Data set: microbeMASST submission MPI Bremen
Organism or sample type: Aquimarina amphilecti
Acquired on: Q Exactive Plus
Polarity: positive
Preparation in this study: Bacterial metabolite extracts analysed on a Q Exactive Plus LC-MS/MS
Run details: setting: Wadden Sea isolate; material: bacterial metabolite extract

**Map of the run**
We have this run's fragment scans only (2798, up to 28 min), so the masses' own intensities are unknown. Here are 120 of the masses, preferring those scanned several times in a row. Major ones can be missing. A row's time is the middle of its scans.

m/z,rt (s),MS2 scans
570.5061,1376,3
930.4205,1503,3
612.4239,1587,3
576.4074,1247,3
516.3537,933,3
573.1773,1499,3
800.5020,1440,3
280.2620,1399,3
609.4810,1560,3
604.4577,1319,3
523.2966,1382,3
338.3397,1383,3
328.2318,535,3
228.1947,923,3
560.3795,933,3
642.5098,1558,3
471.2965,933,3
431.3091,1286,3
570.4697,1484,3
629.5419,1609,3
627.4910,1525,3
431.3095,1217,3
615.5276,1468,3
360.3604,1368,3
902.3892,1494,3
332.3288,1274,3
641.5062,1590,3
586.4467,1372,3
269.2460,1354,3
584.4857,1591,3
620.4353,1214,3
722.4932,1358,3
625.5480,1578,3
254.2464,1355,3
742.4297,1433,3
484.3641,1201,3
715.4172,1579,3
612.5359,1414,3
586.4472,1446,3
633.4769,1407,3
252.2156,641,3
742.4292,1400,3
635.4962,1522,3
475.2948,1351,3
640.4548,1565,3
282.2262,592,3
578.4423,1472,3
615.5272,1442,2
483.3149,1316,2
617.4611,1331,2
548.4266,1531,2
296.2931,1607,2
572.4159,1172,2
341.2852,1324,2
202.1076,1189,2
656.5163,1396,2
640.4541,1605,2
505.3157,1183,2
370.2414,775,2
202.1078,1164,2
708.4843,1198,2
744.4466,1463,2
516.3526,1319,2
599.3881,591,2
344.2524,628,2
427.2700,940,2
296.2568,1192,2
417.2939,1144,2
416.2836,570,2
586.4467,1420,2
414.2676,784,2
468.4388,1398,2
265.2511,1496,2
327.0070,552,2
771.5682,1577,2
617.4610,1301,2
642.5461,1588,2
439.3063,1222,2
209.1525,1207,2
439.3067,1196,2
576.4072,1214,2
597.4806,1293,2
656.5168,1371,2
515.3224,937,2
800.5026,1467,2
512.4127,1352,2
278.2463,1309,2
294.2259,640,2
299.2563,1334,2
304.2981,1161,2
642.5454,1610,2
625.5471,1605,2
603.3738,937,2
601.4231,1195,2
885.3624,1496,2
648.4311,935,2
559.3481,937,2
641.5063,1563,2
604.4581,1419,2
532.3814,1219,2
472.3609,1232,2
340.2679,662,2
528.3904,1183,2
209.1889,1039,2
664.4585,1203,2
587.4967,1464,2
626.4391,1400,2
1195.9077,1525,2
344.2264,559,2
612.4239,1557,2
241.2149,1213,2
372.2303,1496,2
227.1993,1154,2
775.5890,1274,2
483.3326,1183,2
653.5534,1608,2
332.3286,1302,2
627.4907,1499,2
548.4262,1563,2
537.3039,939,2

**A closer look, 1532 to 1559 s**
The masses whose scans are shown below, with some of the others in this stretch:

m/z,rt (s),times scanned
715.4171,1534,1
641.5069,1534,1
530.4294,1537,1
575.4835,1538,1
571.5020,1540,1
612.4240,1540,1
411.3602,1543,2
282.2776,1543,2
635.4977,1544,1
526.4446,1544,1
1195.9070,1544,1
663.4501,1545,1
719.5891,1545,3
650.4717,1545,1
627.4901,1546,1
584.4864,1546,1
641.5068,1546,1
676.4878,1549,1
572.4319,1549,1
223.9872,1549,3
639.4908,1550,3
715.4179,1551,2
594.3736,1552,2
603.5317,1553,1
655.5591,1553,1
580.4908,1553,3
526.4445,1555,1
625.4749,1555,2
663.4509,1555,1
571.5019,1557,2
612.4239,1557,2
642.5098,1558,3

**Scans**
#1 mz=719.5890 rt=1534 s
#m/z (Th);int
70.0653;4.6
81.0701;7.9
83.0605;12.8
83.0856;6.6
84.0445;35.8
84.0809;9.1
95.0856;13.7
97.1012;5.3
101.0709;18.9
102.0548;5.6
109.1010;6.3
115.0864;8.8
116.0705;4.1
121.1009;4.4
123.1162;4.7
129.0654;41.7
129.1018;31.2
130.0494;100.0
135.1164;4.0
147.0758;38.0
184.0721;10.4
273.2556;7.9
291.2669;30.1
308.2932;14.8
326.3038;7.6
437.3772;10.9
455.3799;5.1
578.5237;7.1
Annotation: Tentative composition C43H79N2O6+. Estimated probability 0.69.
Peaks:
70.0653: C4H8N+
81.0701: C6H9+
83.0605: C4H7N2+
83.0856: C6H11+
84.0445: C4H6NO+
84.0809: C5H10N+
95.0856: C7H11+
97.1012: C7H13+
101.0709: C4H9N2O+
102.0548: C4H8NO2+
109.1010: C8H13+
115.0864: C5H11N2O+
116.0705: C5H10NO2+
121.1009: C9H13+
123.1162: C9H15+
129.0654: C5H9N2O2+
129.1018: C6H13N2O+
130.0494: C5H8NO3+
135.1164: C10H15+
147.0758: C5H11N2O3+
291.2669: C20H35O+
308.2932: C20H38NO+
326.3038: C20H40NO2+
Possible structures for C43H78N2O6 [M+H]+ (probability):
CCCCCCCCC=CCCCCCCCC(=O)OC(CCCCCCCC=CCCCCCCCC)CC(=O)NC(CCC(N)=O)C(=O)O (in silico) (0.11)
CCCCCCCCC=CCCCCCCCC(=O)OC(C=CCCCCCCCC)CCCCCCCCC(=O)NC(CCC(N)=O)C(=O)O (in silico) (0.03)
CCCCCCC=CCCCCCCCC(=O)OC(CCCC=CCCCCCCCC)CCCCCCCC(=O)NC(CCC(N)=O)C(=O)O (in silico) (0.03)
not listed (0.83)

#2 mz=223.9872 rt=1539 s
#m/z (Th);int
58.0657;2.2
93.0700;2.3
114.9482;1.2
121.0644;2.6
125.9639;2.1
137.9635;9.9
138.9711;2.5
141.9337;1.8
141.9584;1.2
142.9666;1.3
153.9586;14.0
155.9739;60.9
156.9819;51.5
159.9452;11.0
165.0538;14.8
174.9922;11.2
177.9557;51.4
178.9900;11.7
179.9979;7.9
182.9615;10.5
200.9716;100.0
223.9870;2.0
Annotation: Likely inorganic or metal-containing ion. Estimated probability 0.80.

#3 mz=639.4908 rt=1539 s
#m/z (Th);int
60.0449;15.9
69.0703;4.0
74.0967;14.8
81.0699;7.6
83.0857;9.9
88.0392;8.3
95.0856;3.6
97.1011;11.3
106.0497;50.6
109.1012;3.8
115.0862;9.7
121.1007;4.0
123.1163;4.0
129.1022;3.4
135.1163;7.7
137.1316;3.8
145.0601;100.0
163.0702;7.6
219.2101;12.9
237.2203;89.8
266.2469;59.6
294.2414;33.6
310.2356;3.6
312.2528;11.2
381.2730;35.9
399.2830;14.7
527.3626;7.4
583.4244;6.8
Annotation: Likely formula C36H66N2O7 ([M+H]+, ion C36H67N2O7+). Estimated probability 0.99. Likely class: Carboxylic acids and derivatives.
Peaks:
60.0449: C2H6NO+
69.0703: C5H9+
74.0967: C4H12N+
81.0699: C6H9+
83.0857: C6H11+
88.0392: C3H6NO2+
97.1011: C7H13+
106.0497: C3H8NO3+
115.0862: C5H11N2O+
121.1007: C9H13+
123.1163: C9H15+
135.1163: C10H15+
145.0601: C5H9N2O3+
163.0702: C5H11N2O4+
219.2101: C16H27+
237.2203: C16H29O+
266.2469: C17H32NO+
294.2414: C18H32NO2+
312.2528: C18H34NO3+
381.2730: C21H37N2O4+

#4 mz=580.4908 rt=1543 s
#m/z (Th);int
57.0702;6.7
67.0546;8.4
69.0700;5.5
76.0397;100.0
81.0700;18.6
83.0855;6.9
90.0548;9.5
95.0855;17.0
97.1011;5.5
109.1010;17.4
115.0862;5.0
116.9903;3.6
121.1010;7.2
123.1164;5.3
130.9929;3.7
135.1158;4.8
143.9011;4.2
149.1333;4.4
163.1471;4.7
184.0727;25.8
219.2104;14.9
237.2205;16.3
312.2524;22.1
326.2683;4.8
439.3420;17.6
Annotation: The ion is C35H66NO5+. Estimated probability 1.00. Likely class: Carboxylic acids and derivatives.
Peaks:
57.0702: C4H9+
67.0546: C5H7+
69.0700: C5H9+
76.0397: C2H6NO2+
81.0700: C6H9+
83.0855: C6H11+
90.0548: C3H8NO2+
95.0855: C7H11+
97.1011: C7H13+
109.1010: C8H13+
121.1010: C9H13+
123.1164: C9H15+
135.1158: C10H15+
163.1471: C12H19+
219.2104: C16H27+
237.2205: C16H29O+
312.2524: C18H34NO3+
326.2683: C19H36NO3+
439.3420: C26H47O5+

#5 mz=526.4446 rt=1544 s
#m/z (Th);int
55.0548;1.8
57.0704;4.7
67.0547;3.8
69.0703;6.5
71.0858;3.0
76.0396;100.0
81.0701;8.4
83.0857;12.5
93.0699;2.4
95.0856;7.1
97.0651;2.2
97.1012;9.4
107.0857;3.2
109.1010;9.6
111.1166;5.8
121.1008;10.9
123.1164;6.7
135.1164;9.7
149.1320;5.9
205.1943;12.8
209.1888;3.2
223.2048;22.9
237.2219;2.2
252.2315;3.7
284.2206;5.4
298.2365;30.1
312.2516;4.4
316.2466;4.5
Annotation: The ion is C31H60NO5+. Estimated probability 1.00. Likely class: Carboxylic acids and derivatives.
Peaks:
57.0704: C4H9+
69.0703: C5H9+
76.0396: C2H6NO2+
81.0701: C6H9+
83.0857: C6H11+
95.0856: C7H11+
97.1012: C7H13+
109.1010: C8H13+
111.1166: C8H15+
121.1008: C9H13+
123.1164: C9H15+
135.1164: C10H15+
149.1320: C11H17+
205.1943: C15H25+
223.2048: C15H27O+
284.2206: C16H30NO3+
298.2365: C17H32NO3+
316.2466: C17H34NO4+

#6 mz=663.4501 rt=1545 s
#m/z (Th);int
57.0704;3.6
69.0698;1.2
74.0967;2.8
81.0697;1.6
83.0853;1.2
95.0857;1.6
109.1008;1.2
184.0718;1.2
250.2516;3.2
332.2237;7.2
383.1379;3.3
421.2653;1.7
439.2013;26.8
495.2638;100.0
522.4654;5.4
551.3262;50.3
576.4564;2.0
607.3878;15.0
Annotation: C42H63O4P, seen as [M+H]+. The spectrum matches Tris(2,4-di-tert-butylphenyl)phosphate, CC(C)(C)c1ccc(OP(=O)(Oc2ccc(C(C)(C)C)cc2C(C)(C)C)Oc2ccc(C(C)(C)C)cc2C(C)(C)C)c(C(C)(C)C)c1 (MSI level 2). Belongs to Organic acids and derivatives / Organic phosphoric acids and derivatives.
Peaks:
439.2013: C26H32O4P+
495.2638: C30H40O4P+
551.3262: C34H48O4P+
607.3878: C38H56O4P+ (loss of C4H8)

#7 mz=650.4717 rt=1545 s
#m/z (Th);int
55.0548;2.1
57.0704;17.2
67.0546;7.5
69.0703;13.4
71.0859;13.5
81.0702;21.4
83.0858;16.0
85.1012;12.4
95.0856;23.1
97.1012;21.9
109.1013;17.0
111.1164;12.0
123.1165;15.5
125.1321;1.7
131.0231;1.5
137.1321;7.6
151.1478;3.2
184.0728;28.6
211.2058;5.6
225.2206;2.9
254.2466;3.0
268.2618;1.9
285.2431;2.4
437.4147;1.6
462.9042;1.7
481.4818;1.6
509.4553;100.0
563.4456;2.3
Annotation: The ion is C34H69NO8P+. Estimated probability 1.00. Likely class: Glycerophospholipids.
Peaks:
57.0704: C4H9+
67.0546: C5H7+
69.0703: C5H9+
71.0859: C5H11+
81.0702: C6H9+
83.0858: C6H11+
85.1012: C6H13+
95.0856: C7H11+
97.1012: C7H13+
109.1013: C8H13+
111.1164: C8H15+
123.1165: C9H15+
137.1321: C10H17+
184.0728: C5H15NO4P+
211.2058: C14H27O+
509.4553: C32H61O4+

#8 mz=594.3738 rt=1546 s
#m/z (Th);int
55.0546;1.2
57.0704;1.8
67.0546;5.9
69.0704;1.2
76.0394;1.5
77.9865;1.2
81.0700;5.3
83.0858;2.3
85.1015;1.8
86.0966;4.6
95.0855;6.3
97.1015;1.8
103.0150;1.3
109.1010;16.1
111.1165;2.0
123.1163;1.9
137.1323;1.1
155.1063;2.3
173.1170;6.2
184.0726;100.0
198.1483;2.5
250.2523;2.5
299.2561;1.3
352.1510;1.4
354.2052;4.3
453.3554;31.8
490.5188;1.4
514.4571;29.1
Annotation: The ion is C29H57NO9P+. Estimated probability 1.00. Likely class: Glycerophospholipids.
Peaks:
67.0546: C5H7+
81.0700: C6H9+
86.0966: C5H12N+
95.0855: C7H11+
109.1010: C8H13+
173.1170: C9H17O3+
184.0726: C5H15NO4P+
453.3554: C27H49O5+

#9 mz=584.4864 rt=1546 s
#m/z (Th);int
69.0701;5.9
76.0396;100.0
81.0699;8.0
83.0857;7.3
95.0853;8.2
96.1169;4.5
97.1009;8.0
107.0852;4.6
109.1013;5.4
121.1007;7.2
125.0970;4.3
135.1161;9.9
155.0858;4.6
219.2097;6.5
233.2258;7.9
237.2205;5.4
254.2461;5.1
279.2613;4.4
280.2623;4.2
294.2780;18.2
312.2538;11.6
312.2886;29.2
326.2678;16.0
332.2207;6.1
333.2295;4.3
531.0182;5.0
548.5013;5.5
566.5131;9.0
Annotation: Likely formula C34H65NO6 ([M+H]+, ion C34H66NO6+). Estimated probability 0.90. Likely class: Carboxylic acids and derivatives.
Peaks:
69.0701: C5H9+
76.0396: C2H6NO2+
81.0699: C6H9+
83.0857: C6H11+
95.0853: C7H11+
97.1009: C7H13+
107.0852: C8H11+
109.1013: C8H13+
121.1007: C9H13+
135.1161: C10H15+
155.0858: C12H11+
219.2097: C16H27+
233.2258: C17H29+
237.2205: C16H29O+
280.2623: C18H34NO+
294.2780: C19H36NO+
312.2538: C18H34NO3+
312.2886: C19H38NO2+
326.2678: C19H36NO3+

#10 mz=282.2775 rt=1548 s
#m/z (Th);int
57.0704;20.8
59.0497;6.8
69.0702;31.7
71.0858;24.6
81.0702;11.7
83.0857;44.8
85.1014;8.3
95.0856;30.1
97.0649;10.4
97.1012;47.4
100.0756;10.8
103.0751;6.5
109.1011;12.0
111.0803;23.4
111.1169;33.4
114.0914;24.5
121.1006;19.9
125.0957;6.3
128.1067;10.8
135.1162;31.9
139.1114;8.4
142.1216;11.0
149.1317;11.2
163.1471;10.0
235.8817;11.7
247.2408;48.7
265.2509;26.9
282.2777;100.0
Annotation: The ion is C18H36NO+. Estimated probability 1.00. Likely class: Fatty Acyls.
Peaks:
57.0704: C4H9+
59.0497: C3H7O+
69.0702: C5H9+
71.0858: C5H11+
81.0702: C6H9+
83.0857: C6H11+
85.1014: C6H13+
95.0856: C7H11+
97.0649: C6H9O+
97.1012: C7H13+
100.0756: C5H10NO+
109.1011: C8H13+
111.0803: C7H11O+
111.1169: C8H15+
114.0914: C6H12NO+
121.1006: C9H13+
125.0957: C8H13O+
128.1067: C7H14NO+
135.1162: C10H15+
139.1114: C9H15O+
142.1216: C8H16NO+
149.1317: C11H17+
247.2408: C18H31+ (loss of H2O + NH3)
282.2777: C18H36NO+ (precursor)

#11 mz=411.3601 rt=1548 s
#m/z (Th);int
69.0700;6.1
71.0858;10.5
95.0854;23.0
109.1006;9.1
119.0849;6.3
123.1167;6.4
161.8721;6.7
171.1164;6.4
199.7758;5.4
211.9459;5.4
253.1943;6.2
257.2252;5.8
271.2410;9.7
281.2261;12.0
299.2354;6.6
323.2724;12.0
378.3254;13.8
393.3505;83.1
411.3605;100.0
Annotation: The ion is C29H47O+. Estimated probability 1.00.
Peaks:
69.0700: C5H9+
71.0858: C5H11+
95.0854: C7H11+
109.1006: C8H13+
119.0849: C9H11+
123.1167: C9H15+
171.1164: C13H15+
253.1943: C19H25+
257.2252: C19H29+
271.2410: C20H31+
281.2261: C21H29+
299.2354: C21H31O+
323.2724: C24H35+ (loss of C5H12O)
393.3505: C29H45+ (loss of H2O)
411.3605: C29H47O+ (precursor)

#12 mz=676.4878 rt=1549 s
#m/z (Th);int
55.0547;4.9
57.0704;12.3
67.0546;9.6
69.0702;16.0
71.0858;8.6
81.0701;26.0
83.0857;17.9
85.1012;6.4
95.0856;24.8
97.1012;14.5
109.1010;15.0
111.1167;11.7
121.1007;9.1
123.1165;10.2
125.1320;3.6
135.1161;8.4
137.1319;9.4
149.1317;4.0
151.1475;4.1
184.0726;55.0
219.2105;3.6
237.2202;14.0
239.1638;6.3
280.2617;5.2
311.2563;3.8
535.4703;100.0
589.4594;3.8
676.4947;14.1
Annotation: The ion is C36H71NO8P+. Estimated probability 1.00. Likely class: Glycerophospholipids.
Peaks:
55.0547: C4H7+
57.0704: C4H9+
67.0546: C5H7+
69.0702: C5H9+
71.0858: C5H11+
81.0701: C6H9+
83.0857: C6H11+
85.1012: C6H13+
95.0856: C7H11+
97.1012: C7H13+
109.1010: C8H13+
111.1167: C8H15+
121.1007: C9H13+
123.1165: C9H15+
135.1161: C10H15+
137.1319: C10H17+
149.1317: C11H17+
151.1475: C11H19+
184.0726: C5H15NO4P+
237.2202: C16H29O+
239.1638: C14H23O3+
535.4703: C34H63O4+
676.4947: C36H71NO8P+ (precursor)

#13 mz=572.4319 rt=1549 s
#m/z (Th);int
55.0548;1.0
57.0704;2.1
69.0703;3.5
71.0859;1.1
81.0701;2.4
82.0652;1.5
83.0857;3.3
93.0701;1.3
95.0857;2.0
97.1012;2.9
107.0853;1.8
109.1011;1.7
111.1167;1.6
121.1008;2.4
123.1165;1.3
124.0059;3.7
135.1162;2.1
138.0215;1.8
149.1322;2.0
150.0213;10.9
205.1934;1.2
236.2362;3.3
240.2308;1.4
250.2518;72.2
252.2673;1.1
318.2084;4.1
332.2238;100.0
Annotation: The ion is C32H62NO5S+. Estimated probability 0.98. Likely class: Fatty Acyls.
Peaks:
150.0213: C4H8NO3S+
250.2518: C17H32N+
318.2084: C16H32NO3S+
332.2238: C17H34NO3S+
Possible structures (probability):
CCCCCC=CCCCCCCCC(=O)NC(CS(=O)(=O)O)C(O)C=CCCCCCCCCCCCC as [M+H]+ (0.28)
CC(C)CCCCCCCCCC=CC(O)C(CS(=O)(=O)O)NC(=O)C(O)CCCCCCCCCCC(C)C as [M+H-H2O]+ (0.09)
not listed (0.63)

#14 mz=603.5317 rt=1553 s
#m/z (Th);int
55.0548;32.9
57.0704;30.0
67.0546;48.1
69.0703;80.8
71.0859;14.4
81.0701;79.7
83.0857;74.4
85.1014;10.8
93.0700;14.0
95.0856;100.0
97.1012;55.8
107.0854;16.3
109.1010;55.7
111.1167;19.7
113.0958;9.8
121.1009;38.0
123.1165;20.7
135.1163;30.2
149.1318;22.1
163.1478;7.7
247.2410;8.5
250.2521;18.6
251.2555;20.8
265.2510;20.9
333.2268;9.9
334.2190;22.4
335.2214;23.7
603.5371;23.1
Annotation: Likely formula C39H72O5 ([M+H-H2O]+, ion C39H71O4+). Estimated probability 0.94. Likely class: Glycerolipids.
Peaks:
55.0548: C4H7+
57.0704: C4H9+
67.0546: C5H7+
69.0703: C5H9+
71.0859: C5H11+
81.0701: C6H9+
83.0857: C6H11+
85.1014: C6H13+
93.0700: C7H9+
95.0856: C7H11+
97.1012: C7H13+
107.0854: C8H11+
109.1010: C8H13+
111.1167: C8H15+
113.0958: C7H13O+
121.1009: C9H13+
123.1165: C9H15+
135.1163: C10H15+
149.1318: C11H17+
163.1478: C12H19+
247.2410: C18H31+
335.2214: C20H31O4+
603.5371: C39H71O4+ (precursor)

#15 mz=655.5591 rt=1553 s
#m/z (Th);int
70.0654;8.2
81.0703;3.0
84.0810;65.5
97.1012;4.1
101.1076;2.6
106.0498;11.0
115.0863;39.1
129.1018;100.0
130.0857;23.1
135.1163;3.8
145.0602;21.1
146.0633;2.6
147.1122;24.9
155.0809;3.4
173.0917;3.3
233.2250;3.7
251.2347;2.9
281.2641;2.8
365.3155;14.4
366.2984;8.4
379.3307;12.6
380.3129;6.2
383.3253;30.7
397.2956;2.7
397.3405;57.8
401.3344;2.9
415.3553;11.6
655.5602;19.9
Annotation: Likely formula C38H74N2O6 ([M+H]+, ion C38H75N2O6+). Estimated probability 0.93. Likely class: Carboxylic acids and derivatives.
Peaks:
70.0654: C4H8N+
84.0810: C5H10N+
97.1012: C7H13+
106.0498: C3H8NO3+
115.0863: C5H11N2O+
129.1018: C6H13N2O+
130.0857: C6H12NO2+
145.0602: C5H9N2O3+
147.1122: C6H15N2O2+
365.3155: C22H41N2O2+
366.2984: C22H40NO3+
379.3307: C23H43N2O2+
383.3253: C22H43N2O3+
397.3405: C23H45N2O3+
655.5602: C38H75N2O6+ (precursor)
Possible structures for C38H74N2O6 [M+H]+ (probability):
CC(C)CCCCCCCCCCCC(CC(=O)NC(CCCCN)C(=O)O)OC(=O)CC(O)CCCCCCCCCC(C)C (in silico) (0.12)
CC(C)CCCCCCCCCCCC(O)CC(=O)NC(CCCCN)C(=O)OC(CCCCCCCCCC(C)C)CC(=O)O (in silico) (0.04)
not listed (0.84)

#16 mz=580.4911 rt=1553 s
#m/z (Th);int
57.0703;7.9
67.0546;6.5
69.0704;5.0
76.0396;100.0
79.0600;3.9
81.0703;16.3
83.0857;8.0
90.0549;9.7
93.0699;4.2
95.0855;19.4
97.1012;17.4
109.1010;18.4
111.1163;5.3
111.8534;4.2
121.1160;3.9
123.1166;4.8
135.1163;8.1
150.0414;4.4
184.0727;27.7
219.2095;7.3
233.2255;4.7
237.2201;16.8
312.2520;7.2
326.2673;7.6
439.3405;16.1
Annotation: The ion is C35H66NO5+. Estimated probability 1.00. Likely class: Carboxylic acids and derivatives.
Peaks:
57.0703: C4H9+
67.0546: C5H7+
69.0704: C5H9+
76.0396: C2H6NO2+
81.0703: C6H9+
83.0857: C6H11+
90.0549: C3H8NO2+
93.0699: C7H9+
95.0855: C7H11+
97.1012: C7H13+
109.1010: C8H13+
111.1163: C8H15+
123.1166: C9H15+
135.1163: C10H15+
219.2095: C16H27+
233.2255: C17H29+
237.2201: C16H29O+
312.2520: C18H34NO3+
326.2673: C19H36NO3+
439.3405: C26H47O5+

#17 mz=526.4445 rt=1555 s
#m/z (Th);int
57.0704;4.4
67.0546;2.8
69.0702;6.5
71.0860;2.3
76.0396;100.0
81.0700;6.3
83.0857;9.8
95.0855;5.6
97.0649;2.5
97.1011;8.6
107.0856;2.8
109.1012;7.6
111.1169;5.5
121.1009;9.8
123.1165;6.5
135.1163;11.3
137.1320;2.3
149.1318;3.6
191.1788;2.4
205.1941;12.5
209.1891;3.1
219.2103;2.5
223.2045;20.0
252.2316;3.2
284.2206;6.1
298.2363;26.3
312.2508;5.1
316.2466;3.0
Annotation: The ion is C31H60NO5+. Estimated probability 1.00. Likely class: Carboxylic acids and derivatives.
Peaks:
57.0704: C4H9+
69.0702: C5H9+
76.0396: C2H6NO2+
81.0700: C6H9+
83.0857: C6H11+
95.0855: C7H11+
97.1011: C7H13+
109.1012: C8H13+
111.1169: C8H15+
121.1009: C9H13+
123.1165: C9H15+
135.1163: C10H15+
205.1941: C15H25+
223.2045: C15H27O+
284.2206: C16H30NO3+
298.2363: C17H32NO3+

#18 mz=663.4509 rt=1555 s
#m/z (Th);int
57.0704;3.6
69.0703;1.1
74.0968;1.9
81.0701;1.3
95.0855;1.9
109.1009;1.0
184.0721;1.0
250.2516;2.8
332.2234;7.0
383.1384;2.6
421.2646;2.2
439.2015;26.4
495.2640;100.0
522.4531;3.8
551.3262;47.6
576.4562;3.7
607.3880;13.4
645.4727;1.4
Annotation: [M+H]+, C42H63O4P, C(C)(C)(C)c1ccc(OP(=O)(Oc2ccc(C(C)(C)C)cc2C(C)(C)C)Oc2ccc(C(C)(C)C)cc2C(C)(C)C)c(C(C)(C)C)c1, Tris(2,4-di-tert-butylphenyl)phosphate [level 2]. Class: Organic phosphoric acids and derivatives.
Peaks:
439.2015: C26H32O4P+
495.2640: C30H40O4P+
551.3262: C34H48O4P+
607.3880: C38H56O4P+ (loss of C4H8)

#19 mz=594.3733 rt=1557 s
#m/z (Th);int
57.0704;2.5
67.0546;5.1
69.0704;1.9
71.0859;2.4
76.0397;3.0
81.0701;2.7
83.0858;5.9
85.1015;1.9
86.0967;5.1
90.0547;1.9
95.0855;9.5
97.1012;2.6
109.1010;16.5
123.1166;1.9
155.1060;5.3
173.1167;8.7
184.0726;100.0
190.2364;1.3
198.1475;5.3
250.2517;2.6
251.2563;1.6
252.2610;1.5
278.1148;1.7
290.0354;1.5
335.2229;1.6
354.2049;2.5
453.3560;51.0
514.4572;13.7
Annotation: The ion is C29H57NO9P+. Estimated probability 1.00. Likely class: Glycerophospholipids.
Peaks:
67.0546: C5H7+
83.0858: C6H11+
86.0967: C5H12N+
95.0855: C7H11+
109.1010: C8H13+
155.1060: C9H15O2+
173.1167: C9H17O3+
184.0726: C5H15NO4P+
453.3560: C27H49O5+

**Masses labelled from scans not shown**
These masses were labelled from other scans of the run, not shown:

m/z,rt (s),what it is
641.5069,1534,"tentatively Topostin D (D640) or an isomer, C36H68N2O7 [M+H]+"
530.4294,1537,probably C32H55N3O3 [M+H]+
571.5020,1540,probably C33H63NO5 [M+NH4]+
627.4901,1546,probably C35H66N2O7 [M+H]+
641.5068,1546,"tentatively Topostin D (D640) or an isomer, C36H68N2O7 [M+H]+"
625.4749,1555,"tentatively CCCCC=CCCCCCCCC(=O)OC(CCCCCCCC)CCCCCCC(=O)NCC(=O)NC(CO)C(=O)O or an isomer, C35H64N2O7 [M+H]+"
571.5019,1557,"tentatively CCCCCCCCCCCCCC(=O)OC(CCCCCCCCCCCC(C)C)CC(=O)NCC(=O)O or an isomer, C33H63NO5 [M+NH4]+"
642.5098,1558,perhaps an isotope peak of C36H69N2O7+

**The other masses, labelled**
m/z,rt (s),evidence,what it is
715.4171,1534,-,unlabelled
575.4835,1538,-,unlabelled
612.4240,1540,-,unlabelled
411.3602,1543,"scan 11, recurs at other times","C29H47O+ (perhaps background, or a peak's tail)"
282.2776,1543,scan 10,C18H36NO+
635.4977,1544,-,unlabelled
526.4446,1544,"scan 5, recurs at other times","C31H60NO5+ (perhaps background, or a peak's tail)"
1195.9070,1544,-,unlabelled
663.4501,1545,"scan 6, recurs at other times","putatively Tris(2,4-di-tert-butylphenyl)phosphate, C42H63O4P [M+H]+, usually a lab contaminant (perhaps background, or a peak's tail)"
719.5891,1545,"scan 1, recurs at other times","tentatively C43H79N2O6+ (perhaps background, or a peak's tail)"
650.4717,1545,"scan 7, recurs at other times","C34H69NO8P+ (perhaps background, or a peak's tail)"
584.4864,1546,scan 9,probably C34H65NO6 [M+H]+
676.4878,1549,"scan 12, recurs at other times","C36H71NO8P+ (perhaps background, or a peak's tail)"
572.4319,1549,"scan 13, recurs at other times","C32H62NO5S+ (perhaps background, or a peak's tail)"
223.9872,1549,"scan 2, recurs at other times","probably an inorganic or metal-containing ion (perhaps background, or a peak's tail)"
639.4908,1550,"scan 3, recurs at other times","probably C36H66N2O7 [M+H]+ (perhaps background, or a peak's tail)"
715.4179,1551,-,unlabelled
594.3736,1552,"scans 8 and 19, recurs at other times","C29H57NO9P+ (perhaps background, or a peak's tail)"
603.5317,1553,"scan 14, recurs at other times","probably C39H72O5 [M+H-H2O]+ (perhaps background, or a peak's tail)"
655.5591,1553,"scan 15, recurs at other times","probably C38H74N2O6 [M+H]+ (perhaps background, or a peak's tail)"
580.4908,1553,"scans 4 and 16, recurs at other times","C35H66NO5+ (perhaps background, or a peak's tail)"
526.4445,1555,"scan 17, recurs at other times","C31H60NO5+ (perhaps background, or a peak's tail)"
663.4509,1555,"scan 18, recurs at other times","putatively Tris(2,4-di-tert-butylphenyl)phosphate, C42H63O4P [M+H]+, usually a lab contaminant (perhaps background, or a peak's tail)"
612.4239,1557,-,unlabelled